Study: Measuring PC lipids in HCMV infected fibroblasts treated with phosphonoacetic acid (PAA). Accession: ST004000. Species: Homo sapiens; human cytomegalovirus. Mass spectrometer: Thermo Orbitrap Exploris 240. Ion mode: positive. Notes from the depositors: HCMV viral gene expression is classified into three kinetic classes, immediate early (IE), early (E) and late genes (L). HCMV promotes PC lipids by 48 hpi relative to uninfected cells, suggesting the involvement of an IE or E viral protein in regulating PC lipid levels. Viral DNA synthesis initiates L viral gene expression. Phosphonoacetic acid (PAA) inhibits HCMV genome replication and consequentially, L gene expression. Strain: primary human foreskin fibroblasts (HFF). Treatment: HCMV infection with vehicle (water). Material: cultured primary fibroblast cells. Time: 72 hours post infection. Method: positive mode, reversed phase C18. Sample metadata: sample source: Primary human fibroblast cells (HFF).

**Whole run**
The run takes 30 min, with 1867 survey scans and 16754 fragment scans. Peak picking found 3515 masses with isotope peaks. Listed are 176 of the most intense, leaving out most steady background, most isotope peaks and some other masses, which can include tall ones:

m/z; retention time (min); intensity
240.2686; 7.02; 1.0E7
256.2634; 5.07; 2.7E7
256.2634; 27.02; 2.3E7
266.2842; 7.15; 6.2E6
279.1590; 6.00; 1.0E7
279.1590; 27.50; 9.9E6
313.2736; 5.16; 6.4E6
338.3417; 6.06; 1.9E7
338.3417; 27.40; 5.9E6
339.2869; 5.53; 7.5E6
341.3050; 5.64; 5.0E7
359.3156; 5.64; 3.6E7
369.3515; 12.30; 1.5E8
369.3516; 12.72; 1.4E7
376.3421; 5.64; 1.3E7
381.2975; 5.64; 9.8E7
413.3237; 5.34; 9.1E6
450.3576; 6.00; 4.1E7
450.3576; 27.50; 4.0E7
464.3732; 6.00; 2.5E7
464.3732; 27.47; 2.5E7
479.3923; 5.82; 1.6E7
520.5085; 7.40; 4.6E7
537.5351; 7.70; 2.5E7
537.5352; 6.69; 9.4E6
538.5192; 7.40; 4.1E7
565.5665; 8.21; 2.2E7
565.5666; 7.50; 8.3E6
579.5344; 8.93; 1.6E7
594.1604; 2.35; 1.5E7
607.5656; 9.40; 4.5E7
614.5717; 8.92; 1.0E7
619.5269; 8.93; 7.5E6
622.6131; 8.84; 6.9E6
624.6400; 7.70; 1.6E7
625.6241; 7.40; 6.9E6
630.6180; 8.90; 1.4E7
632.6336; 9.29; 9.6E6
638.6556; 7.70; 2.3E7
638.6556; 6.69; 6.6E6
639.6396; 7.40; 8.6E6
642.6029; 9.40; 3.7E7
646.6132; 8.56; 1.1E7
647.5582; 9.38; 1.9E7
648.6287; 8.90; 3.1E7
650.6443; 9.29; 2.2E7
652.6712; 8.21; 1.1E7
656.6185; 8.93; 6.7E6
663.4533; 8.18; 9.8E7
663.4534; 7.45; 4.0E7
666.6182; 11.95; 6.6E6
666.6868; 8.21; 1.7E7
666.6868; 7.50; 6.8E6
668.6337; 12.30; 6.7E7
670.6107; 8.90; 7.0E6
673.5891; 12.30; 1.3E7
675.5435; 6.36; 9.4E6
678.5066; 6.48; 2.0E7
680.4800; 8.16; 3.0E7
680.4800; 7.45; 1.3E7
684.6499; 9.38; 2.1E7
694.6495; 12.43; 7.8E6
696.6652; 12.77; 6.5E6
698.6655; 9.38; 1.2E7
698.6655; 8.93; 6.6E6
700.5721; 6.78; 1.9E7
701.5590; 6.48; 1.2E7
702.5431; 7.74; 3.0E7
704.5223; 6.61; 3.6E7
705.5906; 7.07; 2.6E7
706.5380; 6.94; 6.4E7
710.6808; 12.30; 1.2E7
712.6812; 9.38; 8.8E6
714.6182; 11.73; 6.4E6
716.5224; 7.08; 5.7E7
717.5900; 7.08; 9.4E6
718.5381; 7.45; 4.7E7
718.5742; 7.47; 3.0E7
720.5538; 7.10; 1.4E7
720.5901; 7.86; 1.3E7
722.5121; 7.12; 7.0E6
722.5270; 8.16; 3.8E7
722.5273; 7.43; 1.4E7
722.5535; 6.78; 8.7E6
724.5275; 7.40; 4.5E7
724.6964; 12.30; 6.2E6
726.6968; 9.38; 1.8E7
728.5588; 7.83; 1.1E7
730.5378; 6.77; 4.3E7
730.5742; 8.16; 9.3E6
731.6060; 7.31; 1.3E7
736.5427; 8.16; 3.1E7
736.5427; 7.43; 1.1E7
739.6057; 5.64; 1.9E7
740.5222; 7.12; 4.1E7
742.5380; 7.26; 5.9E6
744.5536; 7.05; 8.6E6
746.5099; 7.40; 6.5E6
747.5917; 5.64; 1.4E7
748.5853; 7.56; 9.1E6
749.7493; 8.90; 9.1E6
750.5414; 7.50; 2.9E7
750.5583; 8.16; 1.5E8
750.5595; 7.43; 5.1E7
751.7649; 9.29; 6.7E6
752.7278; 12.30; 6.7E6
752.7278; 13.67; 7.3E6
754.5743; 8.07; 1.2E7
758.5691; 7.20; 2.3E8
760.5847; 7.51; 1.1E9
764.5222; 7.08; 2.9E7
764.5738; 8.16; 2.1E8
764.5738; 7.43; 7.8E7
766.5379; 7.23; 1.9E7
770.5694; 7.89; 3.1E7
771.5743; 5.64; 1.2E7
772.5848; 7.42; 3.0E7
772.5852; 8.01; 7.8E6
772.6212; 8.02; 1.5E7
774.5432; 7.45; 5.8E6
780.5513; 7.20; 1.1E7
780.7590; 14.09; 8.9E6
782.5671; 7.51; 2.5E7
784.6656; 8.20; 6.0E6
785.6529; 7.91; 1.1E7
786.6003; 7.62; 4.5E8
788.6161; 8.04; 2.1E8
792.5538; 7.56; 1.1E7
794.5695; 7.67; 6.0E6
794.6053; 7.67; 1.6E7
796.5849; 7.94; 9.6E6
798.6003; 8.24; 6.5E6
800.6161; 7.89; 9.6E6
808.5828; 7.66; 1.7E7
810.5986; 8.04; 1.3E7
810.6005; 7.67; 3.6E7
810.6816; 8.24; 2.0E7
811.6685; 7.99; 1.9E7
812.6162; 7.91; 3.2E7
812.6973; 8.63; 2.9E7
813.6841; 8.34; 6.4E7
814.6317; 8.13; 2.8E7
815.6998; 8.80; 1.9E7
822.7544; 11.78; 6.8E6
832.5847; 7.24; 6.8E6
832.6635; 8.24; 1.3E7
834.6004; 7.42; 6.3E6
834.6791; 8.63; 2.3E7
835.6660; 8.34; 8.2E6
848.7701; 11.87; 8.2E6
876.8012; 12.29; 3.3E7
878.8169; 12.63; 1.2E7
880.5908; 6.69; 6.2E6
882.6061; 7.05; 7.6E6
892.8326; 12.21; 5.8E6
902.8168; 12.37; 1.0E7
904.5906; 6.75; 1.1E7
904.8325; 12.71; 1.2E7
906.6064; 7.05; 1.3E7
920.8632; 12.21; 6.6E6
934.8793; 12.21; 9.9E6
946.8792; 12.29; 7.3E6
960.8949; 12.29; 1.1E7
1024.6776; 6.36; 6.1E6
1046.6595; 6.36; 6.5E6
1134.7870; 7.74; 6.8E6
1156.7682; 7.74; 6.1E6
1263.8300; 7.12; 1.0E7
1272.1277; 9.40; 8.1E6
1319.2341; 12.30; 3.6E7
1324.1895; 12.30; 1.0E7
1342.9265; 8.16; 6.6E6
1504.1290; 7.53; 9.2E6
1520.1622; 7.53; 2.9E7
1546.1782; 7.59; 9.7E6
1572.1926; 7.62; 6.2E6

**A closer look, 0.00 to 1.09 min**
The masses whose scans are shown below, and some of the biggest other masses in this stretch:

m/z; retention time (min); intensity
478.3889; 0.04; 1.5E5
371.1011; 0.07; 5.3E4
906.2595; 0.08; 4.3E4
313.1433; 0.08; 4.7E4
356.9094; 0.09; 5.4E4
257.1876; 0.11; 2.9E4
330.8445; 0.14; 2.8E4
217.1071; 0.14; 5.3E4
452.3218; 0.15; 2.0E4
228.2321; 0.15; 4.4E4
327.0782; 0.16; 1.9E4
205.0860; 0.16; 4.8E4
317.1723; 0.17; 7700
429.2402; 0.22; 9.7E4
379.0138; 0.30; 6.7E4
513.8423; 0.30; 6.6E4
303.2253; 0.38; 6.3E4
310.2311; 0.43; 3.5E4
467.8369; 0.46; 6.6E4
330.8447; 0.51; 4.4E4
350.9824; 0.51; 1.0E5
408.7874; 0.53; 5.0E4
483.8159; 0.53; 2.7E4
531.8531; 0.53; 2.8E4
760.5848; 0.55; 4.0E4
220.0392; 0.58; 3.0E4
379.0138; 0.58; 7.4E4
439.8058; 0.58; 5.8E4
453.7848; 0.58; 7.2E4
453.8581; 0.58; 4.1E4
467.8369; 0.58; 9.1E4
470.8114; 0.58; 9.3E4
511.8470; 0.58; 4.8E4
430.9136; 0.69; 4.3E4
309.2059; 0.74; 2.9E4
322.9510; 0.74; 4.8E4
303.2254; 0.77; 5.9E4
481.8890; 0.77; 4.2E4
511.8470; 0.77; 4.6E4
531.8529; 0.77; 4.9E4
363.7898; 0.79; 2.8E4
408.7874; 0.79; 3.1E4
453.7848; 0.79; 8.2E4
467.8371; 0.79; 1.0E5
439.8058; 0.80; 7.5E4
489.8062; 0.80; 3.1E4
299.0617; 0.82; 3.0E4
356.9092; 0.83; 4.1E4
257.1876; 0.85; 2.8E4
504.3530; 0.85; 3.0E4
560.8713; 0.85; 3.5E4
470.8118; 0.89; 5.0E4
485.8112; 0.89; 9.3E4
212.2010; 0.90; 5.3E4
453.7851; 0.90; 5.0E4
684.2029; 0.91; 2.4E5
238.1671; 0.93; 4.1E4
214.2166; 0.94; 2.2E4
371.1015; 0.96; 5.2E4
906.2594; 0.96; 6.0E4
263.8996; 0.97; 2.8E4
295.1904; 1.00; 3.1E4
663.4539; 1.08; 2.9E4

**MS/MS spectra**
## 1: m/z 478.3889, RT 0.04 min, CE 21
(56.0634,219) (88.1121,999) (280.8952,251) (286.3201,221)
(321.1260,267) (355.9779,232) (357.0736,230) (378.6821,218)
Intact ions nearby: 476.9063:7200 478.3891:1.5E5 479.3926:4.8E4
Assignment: Ion formula probably C29H52NO4+. Some main peaks are unassigned, so the spectrum may be mixed.

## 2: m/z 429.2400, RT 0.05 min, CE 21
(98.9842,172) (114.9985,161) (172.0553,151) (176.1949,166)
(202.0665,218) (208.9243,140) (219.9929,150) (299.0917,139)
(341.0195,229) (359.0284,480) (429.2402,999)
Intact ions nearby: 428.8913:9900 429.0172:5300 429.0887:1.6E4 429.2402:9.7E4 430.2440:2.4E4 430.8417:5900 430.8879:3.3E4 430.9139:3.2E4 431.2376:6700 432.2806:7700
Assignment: Reads as siloxane background ion. A better scan would help confirm this.

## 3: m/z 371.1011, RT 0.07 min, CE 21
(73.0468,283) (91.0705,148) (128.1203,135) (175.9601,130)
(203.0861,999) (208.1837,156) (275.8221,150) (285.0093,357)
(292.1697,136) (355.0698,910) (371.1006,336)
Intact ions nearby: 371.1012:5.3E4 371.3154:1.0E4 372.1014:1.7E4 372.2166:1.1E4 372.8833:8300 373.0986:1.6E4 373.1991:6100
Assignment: Reads as siloxane background ion.

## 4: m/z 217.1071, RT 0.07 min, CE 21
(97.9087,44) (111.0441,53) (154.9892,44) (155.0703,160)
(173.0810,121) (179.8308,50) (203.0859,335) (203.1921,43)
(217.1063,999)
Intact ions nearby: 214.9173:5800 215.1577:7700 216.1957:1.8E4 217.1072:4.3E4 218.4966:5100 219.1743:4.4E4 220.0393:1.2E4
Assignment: Ion formula probably C10H17O5+. This spectrum alone may not be enough to confirm it.

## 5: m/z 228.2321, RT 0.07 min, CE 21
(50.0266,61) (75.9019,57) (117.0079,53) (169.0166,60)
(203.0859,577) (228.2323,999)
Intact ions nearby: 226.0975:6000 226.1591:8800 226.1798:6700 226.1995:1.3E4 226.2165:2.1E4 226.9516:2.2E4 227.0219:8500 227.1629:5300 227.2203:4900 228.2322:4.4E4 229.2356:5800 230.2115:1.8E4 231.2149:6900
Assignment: Ion formula probably C14H30NO+. A better scan would help confirm this.

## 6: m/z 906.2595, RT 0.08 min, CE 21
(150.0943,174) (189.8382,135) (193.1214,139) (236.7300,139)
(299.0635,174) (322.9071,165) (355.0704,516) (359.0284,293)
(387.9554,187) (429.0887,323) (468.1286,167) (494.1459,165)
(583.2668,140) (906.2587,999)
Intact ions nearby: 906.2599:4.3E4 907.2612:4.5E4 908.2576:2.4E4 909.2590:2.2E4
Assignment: Reads as siloxane background ion. A better scan would help confirm this.

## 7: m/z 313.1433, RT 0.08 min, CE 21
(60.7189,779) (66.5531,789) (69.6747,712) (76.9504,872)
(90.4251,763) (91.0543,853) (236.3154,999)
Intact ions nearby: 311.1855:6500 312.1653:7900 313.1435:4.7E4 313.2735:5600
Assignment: Ion formula probably C19H21O4+. A better scan would help confirm this. Some main peaks are unassigned, so the spectrum may be mixed.

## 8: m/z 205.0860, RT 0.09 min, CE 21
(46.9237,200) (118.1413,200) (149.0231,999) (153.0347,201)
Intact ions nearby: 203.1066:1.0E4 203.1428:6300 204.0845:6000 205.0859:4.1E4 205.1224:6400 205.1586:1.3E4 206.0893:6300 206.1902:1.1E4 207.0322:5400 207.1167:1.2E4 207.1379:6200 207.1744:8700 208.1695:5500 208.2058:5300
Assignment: Composition C12H13O3+; not identified further.
Candidates for C12H14O4 [M+H-H2O]+, with the chance of each:
  Monobutyl phthalate, CCCCOC(=O)c1ccccc1C(=O)O (0.11)
  something else (0.89)
Assigned peaks:
  m/z 149.0231 C8H5O3+ (loss of C4H8)

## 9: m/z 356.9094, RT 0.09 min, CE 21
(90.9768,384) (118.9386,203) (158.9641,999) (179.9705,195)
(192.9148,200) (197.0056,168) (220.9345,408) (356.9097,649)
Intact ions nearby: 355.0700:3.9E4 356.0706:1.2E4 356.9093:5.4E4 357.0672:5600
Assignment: Reads as inorganic or metal-containing ion. A better scan would help confirm this.

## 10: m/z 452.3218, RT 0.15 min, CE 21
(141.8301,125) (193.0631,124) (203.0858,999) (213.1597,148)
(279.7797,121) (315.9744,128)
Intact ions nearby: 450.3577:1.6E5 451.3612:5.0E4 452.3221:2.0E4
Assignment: Tentative formulas, best first: C22H46NO8+, score 0.14. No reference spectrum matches.

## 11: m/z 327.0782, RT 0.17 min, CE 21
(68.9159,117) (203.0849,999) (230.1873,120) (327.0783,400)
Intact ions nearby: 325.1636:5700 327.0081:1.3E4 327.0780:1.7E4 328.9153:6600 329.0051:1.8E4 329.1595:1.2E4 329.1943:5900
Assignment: Ion formula probably C19H16ClO3+.
Assigned peaks:
  m/z 327.0783 C19H16ClO3+ (precursor)
  m/z 203.0849 C16H11+

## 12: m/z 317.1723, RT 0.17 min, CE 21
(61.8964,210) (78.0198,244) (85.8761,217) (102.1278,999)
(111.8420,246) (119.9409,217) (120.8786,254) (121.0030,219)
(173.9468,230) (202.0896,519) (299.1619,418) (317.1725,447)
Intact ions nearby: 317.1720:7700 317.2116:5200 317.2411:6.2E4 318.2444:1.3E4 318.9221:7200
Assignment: Mass differences fit H2O to 299.1619. No confident formula. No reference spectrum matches. The spectrum may be mixed.

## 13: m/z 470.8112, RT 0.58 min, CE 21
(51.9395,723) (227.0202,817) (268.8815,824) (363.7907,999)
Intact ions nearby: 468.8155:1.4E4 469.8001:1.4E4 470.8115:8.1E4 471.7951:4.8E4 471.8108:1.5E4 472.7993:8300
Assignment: Reads as inorganic or metal-containing ion.

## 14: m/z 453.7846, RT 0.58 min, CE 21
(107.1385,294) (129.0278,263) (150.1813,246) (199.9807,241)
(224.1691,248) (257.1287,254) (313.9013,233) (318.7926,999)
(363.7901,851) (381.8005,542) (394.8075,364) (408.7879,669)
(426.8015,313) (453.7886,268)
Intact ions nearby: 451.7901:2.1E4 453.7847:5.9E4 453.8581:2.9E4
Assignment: Reads as inorganic or metal-containing ion.

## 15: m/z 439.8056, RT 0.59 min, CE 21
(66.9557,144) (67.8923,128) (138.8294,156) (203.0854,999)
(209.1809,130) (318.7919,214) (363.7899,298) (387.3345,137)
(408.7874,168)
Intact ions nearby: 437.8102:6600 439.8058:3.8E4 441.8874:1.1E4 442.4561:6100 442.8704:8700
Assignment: Reads as inorganic or metal-containing ion. A better scan would help confirm this.

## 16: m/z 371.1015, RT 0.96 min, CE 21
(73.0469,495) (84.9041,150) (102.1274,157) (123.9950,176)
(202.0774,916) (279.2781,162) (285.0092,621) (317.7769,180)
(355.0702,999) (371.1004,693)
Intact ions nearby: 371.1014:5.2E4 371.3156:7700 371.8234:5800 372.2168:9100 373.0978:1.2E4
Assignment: Reads as siloxane background ion. A better scan would help confirm this.

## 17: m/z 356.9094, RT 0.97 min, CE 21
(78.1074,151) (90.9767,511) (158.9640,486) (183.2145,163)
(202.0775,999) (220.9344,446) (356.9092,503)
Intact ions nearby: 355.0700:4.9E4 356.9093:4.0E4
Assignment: Reads as inorganic or metal-containing ion.

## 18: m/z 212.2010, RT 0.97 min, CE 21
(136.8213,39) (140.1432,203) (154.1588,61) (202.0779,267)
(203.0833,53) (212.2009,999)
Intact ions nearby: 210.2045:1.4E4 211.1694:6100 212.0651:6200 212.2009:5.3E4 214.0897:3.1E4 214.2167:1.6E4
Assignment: Ion formula probably C13H26NO+.

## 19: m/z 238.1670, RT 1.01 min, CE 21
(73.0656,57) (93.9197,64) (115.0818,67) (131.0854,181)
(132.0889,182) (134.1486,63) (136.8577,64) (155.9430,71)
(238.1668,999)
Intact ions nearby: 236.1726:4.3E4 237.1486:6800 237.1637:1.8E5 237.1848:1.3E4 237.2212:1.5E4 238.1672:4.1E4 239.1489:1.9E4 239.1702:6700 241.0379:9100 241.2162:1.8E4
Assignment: Composition C18H21+; not identified further. What was isolated is the M+1 isotope of that ion.

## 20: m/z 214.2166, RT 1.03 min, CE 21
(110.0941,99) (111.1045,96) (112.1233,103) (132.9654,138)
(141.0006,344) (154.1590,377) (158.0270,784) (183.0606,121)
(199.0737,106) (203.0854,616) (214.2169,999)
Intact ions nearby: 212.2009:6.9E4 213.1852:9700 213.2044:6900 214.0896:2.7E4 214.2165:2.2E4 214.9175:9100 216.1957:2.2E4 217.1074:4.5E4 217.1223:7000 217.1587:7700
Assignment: Ion formula probably C13H28NO+. This spectrum alone may not be enough to confirm it. The spectrum may be mixed.

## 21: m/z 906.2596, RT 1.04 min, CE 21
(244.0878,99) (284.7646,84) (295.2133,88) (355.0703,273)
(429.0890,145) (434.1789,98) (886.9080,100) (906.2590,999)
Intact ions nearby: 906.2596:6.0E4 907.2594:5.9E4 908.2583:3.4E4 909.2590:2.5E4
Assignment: Reads as siloxane background ion. A better scan would help confirm this.

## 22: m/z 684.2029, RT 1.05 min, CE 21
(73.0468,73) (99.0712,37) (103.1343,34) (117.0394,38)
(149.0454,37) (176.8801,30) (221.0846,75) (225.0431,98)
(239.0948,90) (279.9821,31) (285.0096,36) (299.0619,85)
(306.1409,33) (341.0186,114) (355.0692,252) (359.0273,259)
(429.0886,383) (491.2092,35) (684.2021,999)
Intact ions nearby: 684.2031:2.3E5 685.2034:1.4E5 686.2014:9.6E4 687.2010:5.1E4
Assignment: Reads as siloxane background ion.

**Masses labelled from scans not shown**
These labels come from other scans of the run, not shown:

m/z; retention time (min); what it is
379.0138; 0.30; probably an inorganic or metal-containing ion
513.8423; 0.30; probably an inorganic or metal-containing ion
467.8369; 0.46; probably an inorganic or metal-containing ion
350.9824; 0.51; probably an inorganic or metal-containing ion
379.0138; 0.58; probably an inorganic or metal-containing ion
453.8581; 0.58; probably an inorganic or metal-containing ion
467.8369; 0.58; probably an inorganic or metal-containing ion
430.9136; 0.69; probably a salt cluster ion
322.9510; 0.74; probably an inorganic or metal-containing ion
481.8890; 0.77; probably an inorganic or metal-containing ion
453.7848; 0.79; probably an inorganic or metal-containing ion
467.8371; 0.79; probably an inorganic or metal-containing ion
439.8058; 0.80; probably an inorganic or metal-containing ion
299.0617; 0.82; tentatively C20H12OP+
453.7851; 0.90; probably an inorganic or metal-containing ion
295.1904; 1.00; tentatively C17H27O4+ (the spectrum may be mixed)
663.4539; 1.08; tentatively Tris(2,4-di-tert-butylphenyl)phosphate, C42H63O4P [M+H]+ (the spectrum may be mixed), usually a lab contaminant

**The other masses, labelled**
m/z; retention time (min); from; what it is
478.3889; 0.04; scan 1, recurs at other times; tentatively C29H52NO4+ (the spectrum may be mixed) (perhaps background, or a peak's tail)
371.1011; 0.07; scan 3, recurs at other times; probably a siloxane background ion (perhaps background, or a peak's tail)
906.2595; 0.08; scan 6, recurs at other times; probably a siloxane background ion (perhaps background, or a peak's tail)
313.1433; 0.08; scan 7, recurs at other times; tentatively C19H21O4+ (the spectrum may be mixed) (perhaps background, or a peak's tail)
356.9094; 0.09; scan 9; probably an inorganic or metal-containing ion
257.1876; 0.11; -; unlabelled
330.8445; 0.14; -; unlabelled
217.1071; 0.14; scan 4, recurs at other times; tentatively C10H17O5+ (perhaps background, or a peak's tail)
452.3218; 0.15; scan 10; unlabelled
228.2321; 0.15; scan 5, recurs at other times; tentatively C14H30NO+ (perhaps background, or a peak's tail)
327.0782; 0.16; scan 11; tentatively C19H16ClO3+
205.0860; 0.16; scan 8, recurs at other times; C12H13O3+ (perhaps background, or a peak's tail)
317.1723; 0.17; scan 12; unlabelled
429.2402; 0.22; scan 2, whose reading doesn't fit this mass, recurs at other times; unlabelled (perhaps background, or a peak's tail)
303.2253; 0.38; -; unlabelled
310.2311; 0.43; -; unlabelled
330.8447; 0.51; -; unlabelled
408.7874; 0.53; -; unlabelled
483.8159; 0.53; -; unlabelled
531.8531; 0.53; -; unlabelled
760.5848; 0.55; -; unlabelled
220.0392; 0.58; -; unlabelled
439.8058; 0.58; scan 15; probably an inorganic or metal-containing ion
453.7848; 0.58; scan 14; probably an inorganic or metal-containing ion
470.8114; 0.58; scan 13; probably an inorganic or metal-containing ion
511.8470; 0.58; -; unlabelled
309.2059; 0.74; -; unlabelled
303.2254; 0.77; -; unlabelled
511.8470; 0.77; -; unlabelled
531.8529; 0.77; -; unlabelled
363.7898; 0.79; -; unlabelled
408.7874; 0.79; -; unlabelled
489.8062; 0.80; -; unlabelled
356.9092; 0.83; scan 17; probably an inorganic or metal-containing ion
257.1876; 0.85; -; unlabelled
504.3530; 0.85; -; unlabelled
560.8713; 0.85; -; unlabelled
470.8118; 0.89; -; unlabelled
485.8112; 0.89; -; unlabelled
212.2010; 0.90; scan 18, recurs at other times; tentatively C13H26NO+ (perhaps background, or a peak's tail)
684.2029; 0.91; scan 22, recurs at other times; probably a siloxane background ion (perhaps background, or a peak's tail)
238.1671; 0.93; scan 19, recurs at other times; perhaps an isotope peak of C18H21+ (perhaps background, or a peak's tail)
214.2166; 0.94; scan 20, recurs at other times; tentatively C13H28NO+ (the spectrum may be mixed) (perhaps background, or a peak's tail)
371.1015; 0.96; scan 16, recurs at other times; probably a siloxane background ion (perhaps background, or a peak's tail)
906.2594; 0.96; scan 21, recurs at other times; probably a siloxane background ion (perhaps background, or a peak's tail)
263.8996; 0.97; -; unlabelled